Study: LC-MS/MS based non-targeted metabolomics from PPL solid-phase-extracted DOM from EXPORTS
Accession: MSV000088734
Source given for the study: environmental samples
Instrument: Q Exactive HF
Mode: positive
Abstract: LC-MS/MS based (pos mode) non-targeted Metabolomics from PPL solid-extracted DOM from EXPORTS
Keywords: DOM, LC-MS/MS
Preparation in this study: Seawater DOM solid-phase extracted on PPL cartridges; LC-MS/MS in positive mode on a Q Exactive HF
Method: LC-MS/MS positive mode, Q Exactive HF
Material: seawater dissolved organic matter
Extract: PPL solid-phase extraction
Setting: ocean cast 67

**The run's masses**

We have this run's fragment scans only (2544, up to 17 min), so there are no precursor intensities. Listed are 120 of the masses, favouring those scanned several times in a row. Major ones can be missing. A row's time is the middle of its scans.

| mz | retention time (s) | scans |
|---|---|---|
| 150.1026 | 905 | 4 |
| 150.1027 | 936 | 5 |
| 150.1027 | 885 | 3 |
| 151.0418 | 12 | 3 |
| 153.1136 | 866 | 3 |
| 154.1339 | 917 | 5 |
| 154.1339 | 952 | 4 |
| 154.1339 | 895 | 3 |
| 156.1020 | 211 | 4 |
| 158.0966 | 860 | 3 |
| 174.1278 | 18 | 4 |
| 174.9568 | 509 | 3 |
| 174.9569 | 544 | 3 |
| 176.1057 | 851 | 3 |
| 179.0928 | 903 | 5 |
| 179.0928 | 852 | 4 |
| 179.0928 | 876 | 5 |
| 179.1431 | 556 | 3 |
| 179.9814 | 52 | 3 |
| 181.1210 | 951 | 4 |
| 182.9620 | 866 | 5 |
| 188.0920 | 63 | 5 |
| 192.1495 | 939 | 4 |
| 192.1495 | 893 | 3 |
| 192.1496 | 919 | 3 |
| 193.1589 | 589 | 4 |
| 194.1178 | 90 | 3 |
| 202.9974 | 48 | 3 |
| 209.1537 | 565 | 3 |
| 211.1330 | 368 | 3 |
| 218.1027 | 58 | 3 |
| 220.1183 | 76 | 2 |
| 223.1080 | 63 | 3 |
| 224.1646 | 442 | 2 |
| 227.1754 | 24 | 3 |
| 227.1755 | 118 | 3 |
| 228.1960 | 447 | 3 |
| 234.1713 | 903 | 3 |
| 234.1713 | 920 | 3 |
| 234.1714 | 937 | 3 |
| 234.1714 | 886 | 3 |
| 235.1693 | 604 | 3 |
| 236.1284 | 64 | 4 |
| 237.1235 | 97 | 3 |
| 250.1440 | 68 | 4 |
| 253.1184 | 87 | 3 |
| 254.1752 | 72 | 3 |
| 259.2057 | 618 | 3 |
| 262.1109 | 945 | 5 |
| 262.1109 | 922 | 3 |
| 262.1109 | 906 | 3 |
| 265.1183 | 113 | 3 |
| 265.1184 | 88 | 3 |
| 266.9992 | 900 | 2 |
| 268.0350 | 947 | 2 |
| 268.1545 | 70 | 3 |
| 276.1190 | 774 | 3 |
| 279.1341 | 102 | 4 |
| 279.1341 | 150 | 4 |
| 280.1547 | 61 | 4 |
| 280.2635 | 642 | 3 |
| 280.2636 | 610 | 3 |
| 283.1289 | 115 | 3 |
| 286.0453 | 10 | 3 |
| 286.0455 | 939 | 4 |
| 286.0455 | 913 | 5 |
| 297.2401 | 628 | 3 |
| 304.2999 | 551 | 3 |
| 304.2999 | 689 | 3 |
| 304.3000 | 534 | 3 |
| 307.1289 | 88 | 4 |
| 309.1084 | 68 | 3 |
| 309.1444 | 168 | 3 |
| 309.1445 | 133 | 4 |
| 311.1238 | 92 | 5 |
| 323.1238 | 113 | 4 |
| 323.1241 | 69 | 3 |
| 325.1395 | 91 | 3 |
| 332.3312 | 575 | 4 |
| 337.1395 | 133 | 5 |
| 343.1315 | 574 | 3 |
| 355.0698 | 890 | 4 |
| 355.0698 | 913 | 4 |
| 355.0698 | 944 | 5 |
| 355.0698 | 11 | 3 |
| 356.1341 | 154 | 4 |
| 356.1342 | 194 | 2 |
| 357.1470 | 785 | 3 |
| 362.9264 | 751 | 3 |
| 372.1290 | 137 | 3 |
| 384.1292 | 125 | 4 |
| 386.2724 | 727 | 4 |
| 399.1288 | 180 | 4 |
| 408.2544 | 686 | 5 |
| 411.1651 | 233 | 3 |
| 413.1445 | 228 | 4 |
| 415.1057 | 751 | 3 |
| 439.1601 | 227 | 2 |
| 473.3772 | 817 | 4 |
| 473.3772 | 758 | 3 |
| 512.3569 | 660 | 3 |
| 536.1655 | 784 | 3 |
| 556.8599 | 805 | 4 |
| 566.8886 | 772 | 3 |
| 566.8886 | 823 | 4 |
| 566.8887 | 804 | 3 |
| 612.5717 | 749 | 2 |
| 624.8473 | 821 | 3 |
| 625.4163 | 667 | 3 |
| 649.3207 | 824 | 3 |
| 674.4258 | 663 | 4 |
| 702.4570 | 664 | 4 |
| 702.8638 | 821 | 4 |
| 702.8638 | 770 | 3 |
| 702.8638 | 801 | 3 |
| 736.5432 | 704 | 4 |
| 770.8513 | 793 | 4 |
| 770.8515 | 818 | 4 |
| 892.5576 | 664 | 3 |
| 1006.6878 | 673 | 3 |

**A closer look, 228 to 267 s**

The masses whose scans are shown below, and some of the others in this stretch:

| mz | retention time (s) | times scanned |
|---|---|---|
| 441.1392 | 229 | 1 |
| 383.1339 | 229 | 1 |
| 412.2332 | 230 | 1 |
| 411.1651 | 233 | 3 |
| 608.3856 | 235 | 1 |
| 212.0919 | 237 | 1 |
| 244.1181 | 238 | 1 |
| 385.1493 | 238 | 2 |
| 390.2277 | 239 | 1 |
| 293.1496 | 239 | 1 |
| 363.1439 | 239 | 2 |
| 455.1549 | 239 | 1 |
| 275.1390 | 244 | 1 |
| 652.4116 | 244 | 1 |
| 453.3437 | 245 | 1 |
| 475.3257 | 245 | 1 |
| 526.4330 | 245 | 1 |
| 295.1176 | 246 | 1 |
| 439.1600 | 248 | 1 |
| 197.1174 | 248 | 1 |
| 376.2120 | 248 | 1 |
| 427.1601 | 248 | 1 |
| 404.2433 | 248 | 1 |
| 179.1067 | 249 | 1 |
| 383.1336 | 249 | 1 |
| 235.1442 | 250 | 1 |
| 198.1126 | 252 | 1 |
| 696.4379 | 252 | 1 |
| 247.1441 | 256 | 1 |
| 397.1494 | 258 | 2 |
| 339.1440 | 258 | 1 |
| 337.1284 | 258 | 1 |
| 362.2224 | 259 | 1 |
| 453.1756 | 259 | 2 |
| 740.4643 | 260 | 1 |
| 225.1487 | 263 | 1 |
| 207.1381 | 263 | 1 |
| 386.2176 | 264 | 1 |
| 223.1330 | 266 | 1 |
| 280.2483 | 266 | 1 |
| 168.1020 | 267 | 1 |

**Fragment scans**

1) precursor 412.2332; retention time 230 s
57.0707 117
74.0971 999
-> Best ion formula, uncertain: C21H34NO7+. A better scan would help confirm this.
Assigned peaks: 57.0707 C4H9+; 74.0971 C4H12N+

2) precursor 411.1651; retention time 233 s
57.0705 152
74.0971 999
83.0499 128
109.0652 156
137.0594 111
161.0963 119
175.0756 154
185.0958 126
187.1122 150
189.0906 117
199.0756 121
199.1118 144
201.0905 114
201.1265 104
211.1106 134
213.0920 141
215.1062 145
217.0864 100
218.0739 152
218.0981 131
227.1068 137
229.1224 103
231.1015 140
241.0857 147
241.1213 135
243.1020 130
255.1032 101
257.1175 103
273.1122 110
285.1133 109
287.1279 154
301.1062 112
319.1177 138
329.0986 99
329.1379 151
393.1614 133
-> Best ion formula, uncertain: C20H27O9+.

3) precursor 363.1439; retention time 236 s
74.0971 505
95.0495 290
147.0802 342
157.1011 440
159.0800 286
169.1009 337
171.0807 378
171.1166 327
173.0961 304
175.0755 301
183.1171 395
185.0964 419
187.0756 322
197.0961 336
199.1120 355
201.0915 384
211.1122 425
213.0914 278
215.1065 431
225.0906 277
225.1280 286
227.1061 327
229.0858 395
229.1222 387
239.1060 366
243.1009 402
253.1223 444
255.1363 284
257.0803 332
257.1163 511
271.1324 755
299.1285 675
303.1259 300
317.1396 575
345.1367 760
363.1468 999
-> Likely formula C19H22O7 ([M+H]+, ion C19H23O7+).
Assigned peaks: 95.0495 C6H7O+; 147.0802 C10H11O+; 157.1011 C12H13+; 169.1009 C13H13+; 171.0807 C12H11O+; 171.1166 C13H15+; 173.0961 C12H13O+; 175.0755 C11H11O2+; 183.1171 C14H15+; 185.0964 C13H13O+; 187.0756 C12H11O2+; 197.0961 C14H13O+; 199.1120 C14H15O+; 201.0915 C13H13O2+; 211.1122 C15H15O+; 213.0914 C14H13O2+; 215.1065 C14H15O2+; 225.1280 C16H17O+; 229.0858 C14H13O3+; 229.1222 C15H17O2+; 253.1223 C17H17O2+; 299.1285 C18H19O4+; 317.1396 C18H21O5+; 363.1468 precursor
Ranked candidates for C19H22O7 [M+H]+: 0.12 Nagilactone C, CC(C)c1oc(=O)cc2c1C(O)C1OC(=O)C3(C)C(O)C4OC4C2(C)C13; 0.88 something else

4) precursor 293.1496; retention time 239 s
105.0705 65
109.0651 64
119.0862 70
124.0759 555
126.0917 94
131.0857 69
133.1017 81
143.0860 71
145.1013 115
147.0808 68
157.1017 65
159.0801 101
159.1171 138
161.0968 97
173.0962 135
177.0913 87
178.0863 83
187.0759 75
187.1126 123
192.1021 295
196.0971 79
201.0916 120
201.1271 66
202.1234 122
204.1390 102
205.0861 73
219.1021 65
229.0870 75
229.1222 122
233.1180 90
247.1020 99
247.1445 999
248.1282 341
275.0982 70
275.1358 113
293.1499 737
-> Best ion formula, uncertain: C15H21N2O4+.
Assigned peaks: 105.0705 C8H9+; 109.0651 C7H9O+; 119.0862 C9H11+; 124.0759 C7H10NO+; 126.0917 C7H12NO+; 131.0857 C10H11+; 133.1017 C10H13+; 143.0860 C11H11+; 145.1013 C11H13+; 147.0808 C10H11O+; 157.1017 C12H13+; 159.0801 C11H11O+; 159.1171 C12H15+; 161.0968 C11H13O+; 173.0962 C12H13O+; 177.0913 C11H13O2+; 178.0863 C10H12NO2+; 187.0759 C12H11O2+; 187.1126 C13H15O+; 192.1021 C11H14NO2+; 196.0971 C10H14NO3+; 201.0916 C13H13O2+; 201.1271 C14H17O+; 202.1234 C13H16NO+; 204.1390 C13H18NO+; 205.0861 C12H13O3+; 219.1021 C13H15O3+; 229.0870 C14H13O3+; 233.1180 C14H17O3+; 247.1445 C14H19N2O2+; 248.1282 C14H18NO3+; 293.1499 precursor
Ranked candidates for C15H20N2O4 [M+H]+: 0.37 Epiderstatin, CC1CC(C)C(O)=NC1=CC(=O)CC1CC(=O)N=C(O)C1; 0.63 something else

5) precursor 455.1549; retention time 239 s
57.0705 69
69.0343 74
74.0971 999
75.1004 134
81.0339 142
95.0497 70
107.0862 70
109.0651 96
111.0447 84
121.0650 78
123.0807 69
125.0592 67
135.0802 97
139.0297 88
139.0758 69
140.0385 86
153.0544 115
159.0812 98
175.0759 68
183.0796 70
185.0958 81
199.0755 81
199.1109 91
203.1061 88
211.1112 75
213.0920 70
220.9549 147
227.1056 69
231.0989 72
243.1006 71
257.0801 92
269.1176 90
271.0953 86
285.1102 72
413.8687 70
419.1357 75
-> Small ions: 139.0758 C8H11O2+, 123.0807 C8H11O+, 121.0650 C8H9O+, 111.0447 C6H7O2+, 109.0651 C7H9O+, 107.0862 C8H11+, 95.0497 C6H7O+, 81.0339 C5H5O+, 74.0971 C4H12N+, 57.0705 C4H9+.

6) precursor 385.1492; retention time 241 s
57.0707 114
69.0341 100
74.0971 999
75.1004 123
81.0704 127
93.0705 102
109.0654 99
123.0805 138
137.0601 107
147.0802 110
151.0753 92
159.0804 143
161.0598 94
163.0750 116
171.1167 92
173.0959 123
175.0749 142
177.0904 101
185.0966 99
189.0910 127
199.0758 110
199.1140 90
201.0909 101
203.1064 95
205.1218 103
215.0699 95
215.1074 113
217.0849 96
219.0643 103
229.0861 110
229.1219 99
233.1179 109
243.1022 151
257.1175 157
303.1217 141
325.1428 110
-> Best ion formula, uncertain: C18H25O9+.
Assigned peaks: 57.0707 C4H9+; 69.0341 C4H5O+; 81.0704 C6H9+; 93.0705 C7H9+; 109.0654 C7H9O+; 123.0805 C8H11O+; 137.0601 C8H9O2+; 147.0802 C10H11O+; 151.0753 C9H11O2+; 159.0804 C11H11O+; 161.0598 C10H9O2+; 163.0750 C10H11O2+; 171.1167 C13H15+; 173.0959 C12H13O+; 185.0966 C13H13O+; 189.0910 C12H13O2+; 199.0758 C13H11O2+; 201.0909 C13H13O2+; 203.1064 C13H15O2+; 215.1074 C14H15O2+; 233.1179 C14H17O3+; 243.1022 C15H15O3+; 257.1175 C16H17O3+

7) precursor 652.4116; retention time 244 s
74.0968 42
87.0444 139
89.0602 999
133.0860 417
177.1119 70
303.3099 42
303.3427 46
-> [M+NH4]+ of C28H58O15, probably HO-PEG14-OH, OCCOCCOCCOCCOCCOCCOCCOCCOCCOCCOCCOCCOCCOCCO. Likely class: Organooxygen compounds.
Assigned peaks: 87.0444 C4H7O2+; 89.0602 C4H9O2+ (*CCOCCO); 133.0860 C6H13O3+ (*CCOCCOCCO); 177.1119 C8H17O4+ (*CCOCCOCCOCCO)
Ranked candidates for C28H58O15 [M+NH4]+: 0.85 HO-PEG14-OH, OCCOCCOCCOCCOCCOCCOCCOCCOCCOCCOCCOCCOCCOCCO; 0.15 something else

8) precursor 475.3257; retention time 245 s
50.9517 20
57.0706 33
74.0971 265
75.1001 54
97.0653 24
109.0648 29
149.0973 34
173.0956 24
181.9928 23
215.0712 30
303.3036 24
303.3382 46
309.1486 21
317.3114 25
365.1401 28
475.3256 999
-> Likely formula C24H44N4O4 ([M+Na]+, ion C24H44N4NaO4+). Another ion of the same compound would help confirm this.
Assigned peaks: 57.0706 C4H9+; 74.0971 C4H12N+; 97.0653 C6H9O+; 109.0648 C7H9O+; 149.0973 C10H13O+; 215.0712 C13H11O3+; 475.3256 precursor

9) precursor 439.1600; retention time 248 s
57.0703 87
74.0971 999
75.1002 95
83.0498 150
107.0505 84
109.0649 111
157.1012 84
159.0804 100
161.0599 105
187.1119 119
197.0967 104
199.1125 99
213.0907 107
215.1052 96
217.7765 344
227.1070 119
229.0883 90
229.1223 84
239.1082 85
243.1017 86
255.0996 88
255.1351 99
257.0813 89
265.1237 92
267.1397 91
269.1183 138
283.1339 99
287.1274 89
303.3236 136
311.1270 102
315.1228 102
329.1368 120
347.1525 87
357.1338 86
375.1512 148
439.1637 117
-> Best ion formula, uncertain: C21H27O10+. A better scan would help confirm this. Much of the strong signal is not assigned to this ion.

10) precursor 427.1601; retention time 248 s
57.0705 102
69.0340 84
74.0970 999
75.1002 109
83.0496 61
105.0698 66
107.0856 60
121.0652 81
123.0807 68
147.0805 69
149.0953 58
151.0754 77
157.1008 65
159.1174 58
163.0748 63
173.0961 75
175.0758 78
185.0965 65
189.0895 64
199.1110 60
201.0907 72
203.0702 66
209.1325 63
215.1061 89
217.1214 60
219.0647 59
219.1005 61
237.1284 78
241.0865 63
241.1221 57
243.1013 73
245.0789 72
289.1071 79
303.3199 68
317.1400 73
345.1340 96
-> Best ion formula, uncertain: C20H27O10+. Much of the strong signal is not assigned to this ion.

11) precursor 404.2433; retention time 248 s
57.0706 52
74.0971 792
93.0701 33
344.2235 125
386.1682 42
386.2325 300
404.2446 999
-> Mass differences fit C2H4O2 to 344.2235. Small ions: 74.0971 C4H12N+.

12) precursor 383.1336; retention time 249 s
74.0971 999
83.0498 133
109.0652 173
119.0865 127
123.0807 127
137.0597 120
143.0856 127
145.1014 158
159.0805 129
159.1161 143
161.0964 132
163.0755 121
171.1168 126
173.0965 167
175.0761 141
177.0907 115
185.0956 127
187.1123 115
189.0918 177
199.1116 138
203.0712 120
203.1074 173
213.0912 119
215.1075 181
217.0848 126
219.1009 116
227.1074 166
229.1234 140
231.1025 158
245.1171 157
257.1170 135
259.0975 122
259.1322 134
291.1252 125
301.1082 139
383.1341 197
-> Likely formula C18H22O9 ([M+H]+, ion C18H23O9+).
Assigned peaks: 83.0498 C5H7O+; 109.0652 C7H9O+; 119.0865 C9H11+; 123.0807 C8H11O+; 137.0597 C8H9O2+; 143.0856 C11H11+; 145.1014 C11H13+; 159.0805 C11H11O+; 161.0964 C11H13O+; 163.0755 C10H11O2+; 171.1168 C13H15+; 173.0965 C12H13O+; 175.0761 C11H11O2+; 177.0907 C11H13O2+; 187.1123 C13H15O+; 189.0918 C12H13O2+; 199.1116 C14H15O+; 203.0712 C12H11O3+; 203.1074 C13H15O2+; 213.0912 C14H13O2+; 215.1075 C14H15O2+; 227.1074 C15H15O2+; 229.1234 C15H17O2+; 231.1025 C14H15O3+; 245.1171 C15H17O3+; 259.0975 C15H15O4+; 301.1082 C17H17O5+; 383.1341 precursor

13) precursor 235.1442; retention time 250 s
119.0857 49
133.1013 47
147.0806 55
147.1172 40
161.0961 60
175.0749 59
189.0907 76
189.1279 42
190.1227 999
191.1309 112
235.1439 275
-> Likely formula C13H18N2O2 ([M+H]+, ion C13H19N2O2+).
Assigned peaks: 119.0857 C9H11+; 133.1013 C10H13+; 147.0806 C10H11O+; 147.1172 C11H15+; 161.0961 C11H13O+; 190.1227 C12H16NO+; 191.1309 C12H17NO+•; 235.1439 precursor

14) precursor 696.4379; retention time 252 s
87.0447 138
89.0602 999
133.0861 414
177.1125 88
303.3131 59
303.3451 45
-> [M+NH4]+ of C30H62O16, probably HO-PEG15-OH, OCCOCCOCCOCCOCCOCCOCCOCCOCCOCCOCCOCCOCCOCCOCCO. Likely class: Organooxygen compounds.
Assigned peaks: 87.0447 C4H7O2+; 89.0602 C4H9O2+ (*CCOCCO); 133.0861 C6H13O3+ (*CCOCCOCCO); 177.1125 C8H17O4+ (*CCOCCOCCOCCO)
Ranked candidates for C30H62O16 [M+NH4]+: 0.88 HO-PEG15-OH, OCCOCCOCCOCCOCCOCCOCCOCCOCCOCCOCCOCCOCCOCCOCCO; 0.12 something else

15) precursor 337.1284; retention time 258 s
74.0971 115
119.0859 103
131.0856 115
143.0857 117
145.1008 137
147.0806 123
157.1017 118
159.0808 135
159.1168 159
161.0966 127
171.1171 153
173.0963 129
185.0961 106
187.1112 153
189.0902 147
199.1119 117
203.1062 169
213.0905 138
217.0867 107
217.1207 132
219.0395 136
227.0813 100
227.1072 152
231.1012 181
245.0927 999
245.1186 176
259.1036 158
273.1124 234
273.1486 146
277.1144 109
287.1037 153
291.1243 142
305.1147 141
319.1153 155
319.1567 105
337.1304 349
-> Ion formula C17H21O7+; adduct and structure open. A better scan would help confirm this.

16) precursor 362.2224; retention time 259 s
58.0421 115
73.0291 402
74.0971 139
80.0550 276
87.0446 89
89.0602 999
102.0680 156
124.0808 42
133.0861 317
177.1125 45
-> Small ions: 133.0861 C6H13O3+, 89.0602 C4H9O2+, 87.0446 C4H7O2+, 74.0971 C4H12N+, 73.0291 C3H5O2+. Commonly read as 133.0861 (polyethylene glycol unit), 89.0602 (polyethylene glycol unit), though other structures fit.

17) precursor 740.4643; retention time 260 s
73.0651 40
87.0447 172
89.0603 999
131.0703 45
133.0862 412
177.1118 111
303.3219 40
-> [M+NH4]+ of C32H66O17, probably HO-PEG16-OH, OCCOCCOCCOCCOCCOCCOCCOCCOCCOCCOCCOCCOCCOCCOCCOCCO. Likely class: Organooxygen compounds.
Assigned peaks: 73.0651 C4H9O+; 87.0447 C4H7O2+; 89.0603 C4H9O2+ (*CCOCCO); 131.0703 C6H11O3+; 133.0862 C6H13O3+ (*CCOCCOCCO); 177.1118 C8H17O4+ (*CCOCCOCCOCCO)
Ranked candidates for C32H66O17 [M+NH4]+: 0.82 HO-PEG16-OH, OCCOCCOCCOCCOCCOCCOCCOCCOCCOCCOCCOCCOCCOCCOCCOCCO; 0.18 something else

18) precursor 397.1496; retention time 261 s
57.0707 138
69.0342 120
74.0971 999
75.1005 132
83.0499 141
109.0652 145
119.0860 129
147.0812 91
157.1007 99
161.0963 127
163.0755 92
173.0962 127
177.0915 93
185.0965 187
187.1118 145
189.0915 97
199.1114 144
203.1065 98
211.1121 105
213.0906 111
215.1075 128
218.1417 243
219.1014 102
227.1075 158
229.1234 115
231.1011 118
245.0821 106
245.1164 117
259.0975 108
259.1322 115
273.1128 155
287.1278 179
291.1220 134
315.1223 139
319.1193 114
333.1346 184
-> Likely formula C19H24O9 ([M+H]+, ion C19H25O9+).
Assigned peaks: 57.0707 C4H9+; 69.0342 C4H5O+; 83.0499 C5H7O+; 109.0652 C7H9O+; 119.0860 C9H11+; 147.0812 C10H11O+; 161.0963 C11H13O+; 163.0755 C10H11O2+; 173.0962 C12H13O+; 177.0915 C11H13O2+; 185.0965 C13H13O+; 187.1118 C13H15O+; 189.0915 C12H13O2+; 203.1065 C13H15O2+; 211.1121 C15H15O+; 215.1075 C14H15O2+; 219.1014 C13H15O3+; 227.1075 C15H15O2+; 229.1234 C15H17O2+; 245.0821 C14H13O4+; 259.0975 C15H15O4+; 273.1128 C16H17O4+; 287.1278 C17H19O4+; 319.1193 C17H19O6+; 333.1346 C18H21O6+

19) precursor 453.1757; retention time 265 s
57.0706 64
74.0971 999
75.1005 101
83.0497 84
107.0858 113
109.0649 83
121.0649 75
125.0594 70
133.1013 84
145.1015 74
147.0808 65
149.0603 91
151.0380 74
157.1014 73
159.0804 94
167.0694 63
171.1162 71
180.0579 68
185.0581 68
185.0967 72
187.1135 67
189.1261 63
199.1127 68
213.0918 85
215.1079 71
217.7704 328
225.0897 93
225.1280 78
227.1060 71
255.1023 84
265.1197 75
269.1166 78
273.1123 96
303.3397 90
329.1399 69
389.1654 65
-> Best ion formula, uncertain: C22H29O10+. A better scan would help confirm this. Much of the strong signal is not assigned to this ion.

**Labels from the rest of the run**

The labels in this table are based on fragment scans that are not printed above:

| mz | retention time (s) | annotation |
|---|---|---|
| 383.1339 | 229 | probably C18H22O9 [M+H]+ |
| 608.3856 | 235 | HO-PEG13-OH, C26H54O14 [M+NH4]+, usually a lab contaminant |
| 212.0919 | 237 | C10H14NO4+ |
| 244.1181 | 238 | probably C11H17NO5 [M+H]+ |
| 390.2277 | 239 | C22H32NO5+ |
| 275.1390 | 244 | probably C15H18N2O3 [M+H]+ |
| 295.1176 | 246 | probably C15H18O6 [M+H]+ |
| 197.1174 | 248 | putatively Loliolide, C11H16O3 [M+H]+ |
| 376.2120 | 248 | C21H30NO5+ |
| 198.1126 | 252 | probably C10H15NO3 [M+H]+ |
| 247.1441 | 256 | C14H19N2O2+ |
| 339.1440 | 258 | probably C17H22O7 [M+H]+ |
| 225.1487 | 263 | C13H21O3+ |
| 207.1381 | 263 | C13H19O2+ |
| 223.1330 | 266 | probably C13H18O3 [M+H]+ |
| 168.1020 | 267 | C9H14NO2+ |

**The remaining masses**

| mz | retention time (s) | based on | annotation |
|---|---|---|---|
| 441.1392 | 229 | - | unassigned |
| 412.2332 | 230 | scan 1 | tentatively C21H34NO7+ |
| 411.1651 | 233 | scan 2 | tentatively C20H27O9+ |
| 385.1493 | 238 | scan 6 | tentatively C18H25O9+ |
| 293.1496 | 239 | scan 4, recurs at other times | tentatively C15H21N2O4+ (perhaps background, or a peak's tail) |
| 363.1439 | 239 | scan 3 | probably C19H22O7 [M+H]+ |
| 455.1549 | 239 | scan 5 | unassigned |
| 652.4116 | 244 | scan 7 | likely HO-PEG14-OH, C28H58O15 [M+NH4]+, usually a lab contaminant |
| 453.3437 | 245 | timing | probably [M+H]+ of the molecule that gives 475.3257 (C24H44N4O4) |
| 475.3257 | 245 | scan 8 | probably C24H44N4O4 [M+Na]+ |
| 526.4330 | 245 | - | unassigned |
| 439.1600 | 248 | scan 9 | tentatively C21H27O10+ (the spectrum may be mixed) |
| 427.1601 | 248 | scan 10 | tentatively C20H27O10+ (the spectrum may be mixed) |
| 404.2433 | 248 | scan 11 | unassigned |
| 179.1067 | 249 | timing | probably [M+H-H2O]+ of the molecule that gives 197.1174 (putatively Loliolide) |
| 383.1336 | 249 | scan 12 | probably C18H22O9 [M+H]+ |
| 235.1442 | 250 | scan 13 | probably C13H18N2O2 [M+H]+ |
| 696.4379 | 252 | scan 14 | likely HO-PEG15-OH, C30H62O16 [M+NH4]+, usually a lab contaminant |
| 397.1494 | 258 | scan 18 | probably C19H24O9 [M+H]+ |
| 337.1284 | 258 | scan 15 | probably C17H21O7+ |
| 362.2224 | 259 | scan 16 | unassigned |
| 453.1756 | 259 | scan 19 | tentatively C22H29O10+ (the spectrum may be mixed) |
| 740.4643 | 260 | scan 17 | likely HO-PEG16-OH, C32H66O17 [M+NH4]+, usually a lab contaminant |
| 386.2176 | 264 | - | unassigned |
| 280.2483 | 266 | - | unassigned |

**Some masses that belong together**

- At 245 s, 2 masses probably come from one molecule, C24H44N4O4: 475.3257 [M+Na]+ and 453.3437 [M+H]+.
- At 248 s, 2 masses probably come from one molecule, putatively Loliolide (C11H16O3): 197.1174 [M+H]+ and 179.1067 [M+H-H2O]+.